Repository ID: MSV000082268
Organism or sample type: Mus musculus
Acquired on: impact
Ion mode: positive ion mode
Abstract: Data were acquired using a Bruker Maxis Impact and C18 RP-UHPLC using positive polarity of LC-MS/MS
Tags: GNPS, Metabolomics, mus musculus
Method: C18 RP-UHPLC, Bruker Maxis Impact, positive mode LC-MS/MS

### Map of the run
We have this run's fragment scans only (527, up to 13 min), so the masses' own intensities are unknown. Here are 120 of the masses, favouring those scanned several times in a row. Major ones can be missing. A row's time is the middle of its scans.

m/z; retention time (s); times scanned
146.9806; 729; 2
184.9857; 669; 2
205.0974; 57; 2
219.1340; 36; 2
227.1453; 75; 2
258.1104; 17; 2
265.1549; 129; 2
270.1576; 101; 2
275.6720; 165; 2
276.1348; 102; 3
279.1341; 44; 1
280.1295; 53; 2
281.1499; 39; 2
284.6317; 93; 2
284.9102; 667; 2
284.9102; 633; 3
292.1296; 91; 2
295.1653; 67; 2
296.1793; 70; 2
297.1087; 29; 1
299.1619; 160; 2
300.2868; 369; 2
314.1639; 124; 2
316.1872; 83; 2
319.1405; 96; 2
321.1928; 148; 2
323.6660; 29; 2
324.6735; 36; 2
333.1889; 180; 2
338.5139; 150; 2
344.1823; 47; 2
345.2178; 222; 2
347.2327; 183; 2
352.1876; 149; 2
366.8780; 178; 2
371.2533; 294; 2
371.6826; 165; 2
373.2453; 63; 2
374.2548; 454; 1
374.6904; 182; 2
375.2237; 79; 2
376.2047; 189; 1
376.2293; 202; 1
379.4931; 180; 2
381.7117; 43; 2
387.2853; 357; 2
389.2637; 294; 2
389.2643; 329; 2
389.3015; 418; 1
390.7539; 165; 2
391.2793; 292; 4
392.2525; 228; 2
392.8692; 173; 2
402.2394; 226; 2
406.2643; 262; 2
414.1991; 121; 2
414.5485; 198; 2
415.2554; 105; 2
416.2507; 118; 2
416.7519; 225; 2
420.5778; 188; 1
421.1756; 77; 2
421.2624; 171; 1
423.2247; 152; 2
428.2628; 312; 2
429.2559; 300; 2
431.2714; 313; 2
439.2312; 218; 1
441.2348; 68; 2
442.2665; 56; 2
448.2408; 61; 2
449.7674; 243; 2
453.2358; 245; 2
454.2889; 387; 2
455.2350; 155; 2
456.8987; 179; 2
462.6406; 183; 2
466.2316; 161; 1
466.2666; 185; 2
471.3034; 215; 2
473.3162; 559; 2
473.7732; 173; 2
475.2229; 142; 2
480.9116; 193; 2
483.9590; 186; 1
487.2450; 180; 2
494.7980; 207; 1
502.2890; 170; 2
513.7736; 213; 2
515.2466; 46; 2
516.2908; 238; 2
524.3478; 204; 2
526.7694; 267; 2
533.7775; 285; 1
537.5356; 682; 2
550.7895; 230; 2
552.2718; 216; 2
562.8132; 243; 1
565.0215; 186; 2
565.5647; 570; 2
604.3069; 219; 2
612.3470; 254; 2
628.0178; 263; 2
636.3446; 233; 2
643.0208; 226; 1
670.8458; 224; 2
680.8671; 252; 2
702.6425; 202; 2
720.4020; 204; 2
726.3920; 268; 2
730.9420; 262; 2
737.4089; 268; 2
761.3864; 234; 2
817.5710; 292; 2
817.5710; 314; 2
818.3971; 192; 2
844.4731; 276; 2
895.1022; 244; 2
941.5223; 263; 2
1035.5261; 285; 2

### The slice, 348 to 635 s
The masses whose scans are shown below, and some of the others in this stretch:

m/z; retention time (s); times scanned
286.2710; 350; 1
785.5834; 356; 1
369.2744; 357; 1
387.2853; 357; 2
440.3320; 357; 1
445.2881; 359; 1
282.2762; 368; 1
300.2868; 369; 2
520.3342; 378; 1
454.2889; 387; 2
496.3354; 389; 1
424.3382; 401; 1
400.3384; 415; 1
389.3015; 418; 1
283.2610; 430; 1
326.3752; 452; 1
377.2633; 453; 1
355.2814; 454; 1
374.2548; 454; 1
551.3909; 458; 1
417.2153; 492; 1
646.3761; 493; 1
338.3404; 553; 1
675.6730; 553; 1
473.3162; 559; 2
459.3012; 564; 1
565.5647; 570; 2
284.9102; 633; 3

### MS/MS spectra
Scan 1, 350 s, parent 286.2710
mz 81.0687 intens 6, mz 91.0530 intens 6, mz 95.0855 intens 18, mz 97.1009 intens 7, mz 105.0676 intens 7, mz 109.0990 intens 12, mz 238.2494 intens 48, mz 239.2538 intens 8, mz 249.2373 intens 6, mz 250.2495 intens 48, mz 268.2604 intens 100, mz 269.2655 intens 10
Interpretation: Best ion formula, uncertain: C17H36NO2+. This scan alone may not settle the call.

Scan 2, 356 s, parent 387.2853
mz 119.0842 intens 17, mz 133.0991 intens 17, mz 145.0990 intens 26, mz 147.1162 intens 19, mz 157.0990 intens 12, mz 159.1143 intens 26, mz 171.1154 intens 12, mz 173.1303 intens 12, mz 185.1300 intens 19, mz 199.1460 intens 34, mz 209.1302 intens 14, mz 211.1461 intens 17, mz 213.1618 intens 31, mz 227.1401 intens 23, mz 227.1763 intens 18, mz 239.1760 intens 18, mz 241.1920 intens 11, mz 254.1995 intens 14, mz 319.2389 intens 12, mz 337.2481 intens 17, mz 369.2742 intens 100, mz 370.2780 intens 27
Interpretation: Best ion formula, uncertain: C25H39O3+. This ion alone may not settle the call. Some main peaks are unassigned, so the spectrum may be mixed.

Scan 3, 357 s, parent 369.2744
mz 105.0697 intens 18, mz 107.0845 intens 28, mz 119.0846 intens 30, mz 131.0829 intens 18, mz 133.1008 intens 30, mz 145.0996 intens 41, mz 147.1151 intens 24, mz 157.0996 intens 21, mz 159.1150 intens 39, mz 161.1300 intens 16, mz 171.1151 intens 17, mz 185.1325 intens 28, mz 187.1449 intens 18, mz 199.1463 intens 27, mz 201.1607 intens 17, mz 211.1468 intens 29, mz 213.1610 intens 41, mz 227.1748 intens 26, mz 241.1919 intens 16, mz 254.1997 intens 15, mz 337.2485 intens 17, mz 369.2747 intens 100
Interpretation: Likely formula C25H40O4 ([M+H-2H2O]+, ion C25H37O2+). Likely class: Steroids and steroid derivatives.
Peak assignments: 105.0697 C8H9+ | 107.0845 C8H11+ | 119.0846 C9H11+ | 133.1008 C10H13+ | 145.0996 C11H13+ | 157.0996 C12H13+ | 171.1151 C13H15+ | 185.1325 C14H17+ | 199.1463 C15H19+ | 211.1468 C16H19+

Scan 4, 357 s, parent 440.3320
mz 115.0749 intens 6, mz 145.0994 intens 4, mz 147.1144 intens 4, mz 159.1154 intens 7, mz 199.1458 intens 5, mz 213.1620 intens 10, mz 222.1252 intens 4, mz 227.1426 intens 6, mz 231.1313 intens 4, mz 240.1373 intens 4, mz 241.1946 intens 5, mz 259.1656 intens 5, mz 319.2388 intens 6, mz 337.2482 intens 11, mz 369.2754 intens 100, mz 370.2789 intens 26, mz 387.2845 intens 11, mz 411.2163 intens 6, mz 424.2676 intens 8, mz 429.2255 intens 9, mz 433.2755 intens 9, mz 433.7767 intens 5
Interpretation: [M+NH4]+ of C25H42O5; probably Cholic Acid, Methyl Ester, COC(=O)CCC(C)C1CCC2C3C(O)CC4CC(O)CCC4(C)C3CC(O)C12C or a near isomer.
Possible structures for C25H42O5 [M+NH4]+ (probability): Cholic Acid, Methyl Ester, COC(=O)CCC(C)C1CCC2C3C(O)CC4CC(O)CCC4(C)C3CC(O)C12C (0.26) | CC(CC(C)C1CCC2C3C(O)CC4CC(O)CCC4(C)C3CC(O)C12C)C(=O)O (0.06) | COC(=O)CCC(C)C1CC(O)C2C3C(O)CC4CC(O)CCC4(C)C3CCC12C (0.03) | not listed (0.65)
Peak assignments: 115.0749 C6H11O2+ | 159.1154 C12H15+ | 213.1620 C16H21+ | 227.1426 C16H19O+ | 240.1373 C16H18NO+ | 241.1946 C18H25+ | 369.2754 C25H37O2+

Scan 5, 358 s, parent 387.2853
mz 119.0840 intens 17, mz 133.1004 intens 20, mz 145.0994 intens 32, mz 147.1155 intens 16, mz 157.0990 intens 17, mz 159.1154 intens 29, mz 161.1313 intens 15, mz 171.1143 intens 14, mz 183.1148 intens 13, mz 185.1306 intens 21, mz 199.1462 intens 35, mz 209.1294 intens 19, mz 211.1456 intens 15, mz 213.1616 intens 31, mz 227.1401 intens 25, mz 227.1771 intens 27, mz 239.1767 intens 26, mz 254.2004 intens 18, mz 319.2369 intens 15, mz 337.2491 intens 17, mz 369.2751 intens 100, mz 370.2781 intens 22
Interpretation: Appears at about the same time as scan 4, and together they fit one molecule, C25H42O5, as [M+NH4]+ there and [M+H-2H2O]+ here. Cholic Acid, Methyl Ester, COC(=O)CCC(C)C1CCC2C3C(O)CC4CC(O)CCC4(C)C3CC(O)C12C; C25H42O5, [M+H-2H2O]+. No standard was run.
Possible structures for C25H42O5 [M+H-2H2O]+ (probability): Cholic Acid, Methyl Ester, COC(=O)CCC(C)C1CCC2C3C(O)CC4CC(O)CCC4(C)C3CC(O)C12C (0.91) | not listed (0.09)
Peak assignments: 119.0840 C9H11+ | 133.1004 C10H13+ | 147.1155 C11H15+ | 159.1154 C12H15+ | 161.1313 C12H17+ | 185.1306 C14H17+ | 199.1462 C15H19+ | 213.1616 C16H21+ | 227.1771 C17H23+ | 337.2491 C24H33O+ | 369.2751 C25H37O2+

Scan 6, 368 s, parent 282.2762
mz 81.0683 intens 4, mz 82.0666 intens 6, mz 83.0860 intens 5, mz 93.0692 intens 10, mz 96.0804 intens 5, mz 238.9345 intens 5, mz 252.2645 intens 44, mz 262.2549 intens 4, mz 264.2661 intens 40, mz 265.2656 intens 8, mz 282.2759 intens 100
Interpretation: Best ion formula, uncertain: C18H36NO+. Possibly formed in the source.
Peak assignments: 81.0683 C6H9+ | 82.0666 C5H8N+ | 83.0860 C6H11+ | 93.0692 C7H9+ | 96.0804 C6H10N+ | 264.2661 C18H34N+

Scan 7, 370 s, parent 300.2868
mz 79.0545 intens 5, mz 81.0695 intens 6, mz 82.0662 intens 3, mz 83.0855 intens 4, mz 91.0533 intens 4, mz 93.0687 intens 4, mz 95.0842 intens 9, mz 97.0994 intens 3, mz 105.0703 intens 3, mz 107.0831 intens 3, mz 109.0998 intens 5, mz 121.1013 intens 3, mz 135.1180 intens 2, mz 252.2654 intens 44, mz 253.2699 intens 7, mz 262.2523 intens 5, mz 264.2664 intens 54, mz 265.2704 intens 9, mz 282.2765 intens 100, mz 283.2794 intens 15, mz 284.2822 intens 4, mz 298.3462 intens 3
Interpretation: Lipid SPB 18:1;O2 (C18H37NO2, [M+H]+), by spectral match.
Peak assignments: 93.0687 C7H9+ | 95.0842 C7H11+ | 97.0994 C7H13+ | 109.0998 C8H13+ | 121.1013 C9H13+ | 135.1180 C10H15+ | 264.2664 C18H34N+ | 282.2765 C18H36NO+

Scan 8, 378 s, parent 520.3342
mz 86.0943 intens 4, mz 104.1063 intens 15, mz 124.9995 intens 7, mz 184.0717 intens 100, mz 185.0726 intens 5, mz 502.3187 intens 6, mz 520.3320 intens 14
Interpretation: A weak lead: LPC 18:2, C26H50NO7P, [M+H]+.
Peak assignments: 104.1063 C5H14NO+ | 124.9995 C2H6O4P+ | 184.0717 C5H15NO4P+

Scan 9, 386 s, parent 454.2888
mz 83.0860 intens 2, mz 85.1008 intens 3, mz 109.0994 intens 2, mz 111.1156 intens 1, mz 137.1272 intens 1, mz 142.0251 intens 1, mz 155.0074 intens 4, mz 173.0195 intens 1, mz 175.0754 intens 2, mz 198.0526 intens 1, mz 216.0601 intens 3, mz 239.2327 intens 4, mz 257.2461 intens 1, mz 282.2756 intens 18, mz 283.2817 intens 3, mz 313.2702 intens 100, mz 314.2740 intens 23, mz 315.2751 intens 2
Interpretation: Ion formula C21H45NO7P+; adduct and structure open. This scan alone may not settle the call.

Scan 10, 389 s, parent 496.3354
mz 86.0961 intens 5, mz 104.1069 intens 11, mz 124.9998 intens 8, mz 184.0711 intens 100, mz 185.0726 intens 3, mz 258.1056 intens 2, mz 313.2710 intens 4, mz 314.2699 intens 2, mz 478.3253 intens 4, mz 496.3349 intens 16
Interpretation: Ion formula C24H51NO7P+; adduct and structure open.

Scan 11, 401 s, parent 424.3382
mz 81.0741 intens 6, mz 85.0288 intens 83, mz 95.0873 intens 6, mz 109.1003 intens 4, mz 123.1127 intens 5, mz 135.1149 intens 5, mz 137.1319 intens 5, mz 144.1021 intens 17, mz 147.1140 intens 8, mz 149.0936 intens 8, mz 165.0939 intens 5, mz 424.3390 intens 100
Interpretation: Ion formula C25H46NO4+; adduct and structure open. This scan alone may not settle the call.
Peak assignments: 85.0288 C4H5O2+ | 95.0873 C7H11+ | 109.1003 C8H13+ | 137.1319 C10H17+ | 144.1021 C7H14NO2+ | 424.3390 C25H46NO4+ precursor

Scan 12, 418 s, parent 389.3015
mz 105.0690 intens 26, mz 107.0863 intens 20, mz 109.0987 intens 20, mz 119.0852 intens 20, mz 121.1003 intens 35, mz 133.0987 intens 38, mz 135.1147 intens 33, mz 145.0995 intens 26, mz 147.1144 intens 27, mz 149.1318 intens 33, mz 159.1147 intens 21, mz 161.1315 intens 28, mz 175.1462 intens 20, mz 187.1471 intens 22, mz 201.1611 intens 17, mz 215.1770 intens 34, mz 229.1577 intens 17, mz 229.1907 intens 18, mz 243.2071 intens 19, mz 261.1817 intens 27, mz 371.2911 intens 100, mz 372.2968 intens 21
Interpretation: Ion formula C25H41O3+; adduct and structure open. This scan alone may not settle the call.
Possible structures for C25H42O4 [M+H-H2O]+ (probability): Methyl Deoxycholate, COC(=O)CCC(C)C1CCC2C3CCC4CC(O)CCC4(C)C3CC(O)C12C (0.20) | COC1CCC2(C)C(CCC3C2CC(O)C2(C)C(C(C)CCC(=O)O)CCC32)C1 (0.03) | not listed (0.77)
Peak assignments: 105.0690 C8H9+ | 107.0863 C8H11+ | 119.0852 C9H11+ | 121.1003 C9H13+ | 149.1318 C11H17+ | 161.1315 C12H17+ | 187.1471 C14H19+ | 229.1577 C16H21O+ | 371.2911 C25H39O2+

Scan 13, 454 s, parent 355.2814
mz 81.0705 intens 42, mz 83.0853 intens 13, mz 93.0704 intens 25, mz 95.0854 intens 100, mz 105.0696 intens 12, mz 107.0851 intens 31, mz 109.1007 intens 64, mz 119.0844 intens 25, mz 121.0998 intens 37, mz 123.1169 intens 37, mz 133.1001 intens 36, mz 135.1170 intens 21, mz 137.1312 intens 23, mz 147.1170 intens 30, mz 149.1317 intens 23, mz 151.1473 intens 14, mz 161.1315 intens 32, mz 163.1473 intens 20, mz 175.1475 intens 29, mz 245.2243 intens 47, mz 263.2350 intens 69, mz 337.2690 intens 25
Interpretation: Likely formula C21H38O4 ([M+H]+, ion C21H39O4+).
Peak assignments: 81.0705 C6H9+ | 83.0853 C6H11+ | 93.0704 C7H9+ | 95.0854 C7H11+ | 105.0696 C8H9+ | 107.0851 C8H11+ | 109.1007 C8H13+ | 119.0844 C9H11+ | 121.0998 C9H13+ | 123.1169 C9H15+ | 133.1001 C10H13+ | 135.1170 C10H15+ | 137.1312 C10H17+ | 147.1170 C11H15+ | 149.1317 C11H17+ | 151.1473 C11H19+ | 161.1315 C12H17+ | 163.1473 C12H19+ | 175.1475 C13H19+ | 245.2243 C18H29+ | 263.2350 C18H31O+

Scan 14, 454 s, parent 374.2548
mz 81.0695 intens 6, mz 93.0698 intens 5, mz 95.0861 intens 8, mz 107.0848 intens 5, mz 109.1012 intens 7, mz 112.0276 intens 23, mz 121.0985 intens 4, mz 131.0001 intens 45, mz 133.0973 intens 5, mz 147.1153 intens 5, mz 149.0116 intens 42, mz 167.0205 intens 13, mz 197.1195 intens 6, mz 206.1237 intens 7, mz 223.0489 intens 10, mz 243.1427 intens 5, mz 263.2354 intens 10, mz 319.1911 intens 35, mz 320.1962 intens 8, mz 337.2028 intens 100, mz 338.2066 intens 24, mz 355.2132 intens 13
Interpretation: Best ion formula, uncertain: C19H36NO6+. The call may need more than this one scan. Some main peaks are unassigned, so the spectrum may be mixed.

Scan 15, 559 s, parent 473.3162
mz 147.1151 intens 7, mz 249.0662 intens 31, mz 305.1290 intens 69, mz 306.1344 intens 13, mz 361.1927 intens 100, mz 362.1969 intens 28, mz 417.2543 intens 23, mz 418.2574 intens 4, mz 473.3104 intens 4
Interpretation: Likely formula C29H45O3P ([M+H]+, ion C29H46O3P+).
Possible structures for C29H45O3P [M+H]+ (probability): CC(C)(C)c1ccc(OP(C)(=O)Oc2ccc(C(C)(C)C)cc2C(C)(C)C)c(C(C)(C)C)c1 (0.25) | bis(2,4-ditert-butylphenyl) methyl phosphite, COP(Oc1ccc(C(C)(C)C)cc1C(C)(C)C)Oc1ccc(C(C)(C)C)cc1C(C)(C)C (0.14) | Cc1cc(C(C)(C)C)c(OP(O)Oc2ccc(C(C)(C)C)cc2C(C)(C)C)c(C(C)(C)C)c1 (0.11) | not listed (0.50)
Peak assignments: 249.0662 C13H14O3P+ | 305.1290 C17H22O3P+ | 361.1927 C21H30O3P+ | 417.2543 C25H38O3P+

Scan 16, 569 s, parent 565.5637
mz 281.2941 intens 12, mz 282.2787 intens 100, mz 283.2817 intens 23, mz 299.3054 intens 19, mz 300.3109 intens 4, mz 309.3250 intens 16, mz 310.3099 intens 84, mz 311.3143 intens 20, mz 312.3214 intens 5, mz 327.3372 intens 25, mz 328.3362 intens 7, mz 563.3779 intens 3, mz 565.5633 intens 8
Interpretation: [M+H]+ of C36H72N2O2; probably N-[2-(hexadecanoylamino)ethyl]octadecanamide, CCCCCCCCCCCCCCCCCC(=O)NCCNC(=O)CCCCCCCCCCCCCCC or a near isomer.
Peak assignments: 281.2941 C18H37N2+ | 282.2787 C18H36NO+ | 299.3054 C18H39N2O+ | 309.3250 C20H41N2+ | 310.3099 C20H40NO+ | 327.3372 C20H43N2O+ | 565.5633 C36H73N2O2+ precursor

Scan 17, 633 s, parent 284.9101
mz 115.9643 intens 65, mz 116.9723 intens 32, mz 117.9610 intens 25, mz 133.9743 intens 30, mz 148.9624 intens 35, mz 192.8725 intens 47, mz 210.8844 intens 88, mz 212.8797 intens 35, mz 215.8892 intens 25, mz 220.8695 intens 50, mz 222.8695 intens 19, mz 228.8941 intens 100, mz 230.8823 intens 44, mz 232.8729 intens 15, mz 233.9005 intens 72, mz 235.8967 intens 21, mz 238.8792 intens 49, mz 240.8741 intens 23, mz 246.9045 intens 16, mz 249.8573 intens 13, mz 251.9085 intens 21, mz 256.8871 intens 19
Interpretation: Reads as inorganic or metal-containing ion.

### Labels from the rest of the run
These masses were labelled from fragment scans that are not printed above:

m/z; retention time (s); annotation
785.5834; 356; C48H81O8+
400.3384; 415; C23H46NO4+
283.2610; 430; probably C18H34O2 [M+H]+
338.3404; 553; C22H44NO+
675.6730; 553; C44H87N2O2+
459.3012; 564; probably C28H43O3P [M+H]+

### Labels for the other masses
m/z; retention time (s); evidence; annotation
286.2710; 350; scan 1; tentatively C17H36NO2+
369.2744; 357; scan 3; probably C25H40O4 [M+H-2H2O]+
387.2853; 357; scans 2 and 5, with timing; probably [M+H-2H2O]+ of the molecule that gives 440.3320 (likely Cholic Acid, Methyl Ester or an isomer)
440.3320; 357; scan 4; likely Cholic Acid, Methyl Ester or an isomer, C25H42O5 [M+NH4]+
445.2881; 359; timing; probably [M+Na]+ of the molecule that gives 440.3320 (likely Cholic Acid, Methyl Ester or an isomer)
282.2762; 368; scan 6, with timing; probably [M+H-H2O]+ of the molecule that gives 300.2868 (putatively SPB 18:1;O2)
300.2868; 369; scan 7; putatively SPB 18:1;O2, C18H37NO2 [M+H]+
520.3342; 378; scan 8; tentatively LPC 18:2, C26H50NO7P [M+H]+
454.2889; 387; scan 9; probably C21H45NO7P+
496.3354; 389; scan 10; probably C24H51NO7P+
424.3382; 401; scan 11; probably C25H46NO4+
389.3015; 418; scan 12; probably C25H41O3+
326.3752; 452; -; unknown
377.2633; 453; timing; probably [M+Na]+ of the molecule that gives 355.2814 (C21H38O4)
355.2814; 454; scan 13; probably C21H38O4 [M+H]+
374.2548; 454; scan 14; tentatively C19H36NO6+ (the spectrum may be mixed)
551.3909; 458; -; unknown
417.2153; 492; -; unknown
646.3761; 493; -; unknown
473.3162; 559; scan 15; probably C29H45O3P [M+H]+
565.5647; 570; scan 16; likely N-[2-(hexadecanoylamino)ethyl]octadecanamide or an isomer, C36H72N2O2 [M+H]+, usually a lab contaminant
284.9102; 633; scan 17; probably an inorganic or metal-containing ion

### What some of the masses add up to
- At 357 s, 3 masses probably come from one molecule, likely Cholic Acid, Methyl Ester or an isomer (C25H42O5): 440.3320 [M+NH4]+, 445.2881 [M+Na]+ and 387.2853 [M+H-2H2O]+.
- At 369 s, 2 masses probably come from one molecule, putatively SPB 18:1;O2 (C18H37NO2): 300.2868 [M+H]+ and 282.2762 [M+H-H2O]+.
- At 454 s, 2 masses probably come from one molecule, C21H38O4: 355.2814 [M+H]+ and 377.2633 [M+Na]+.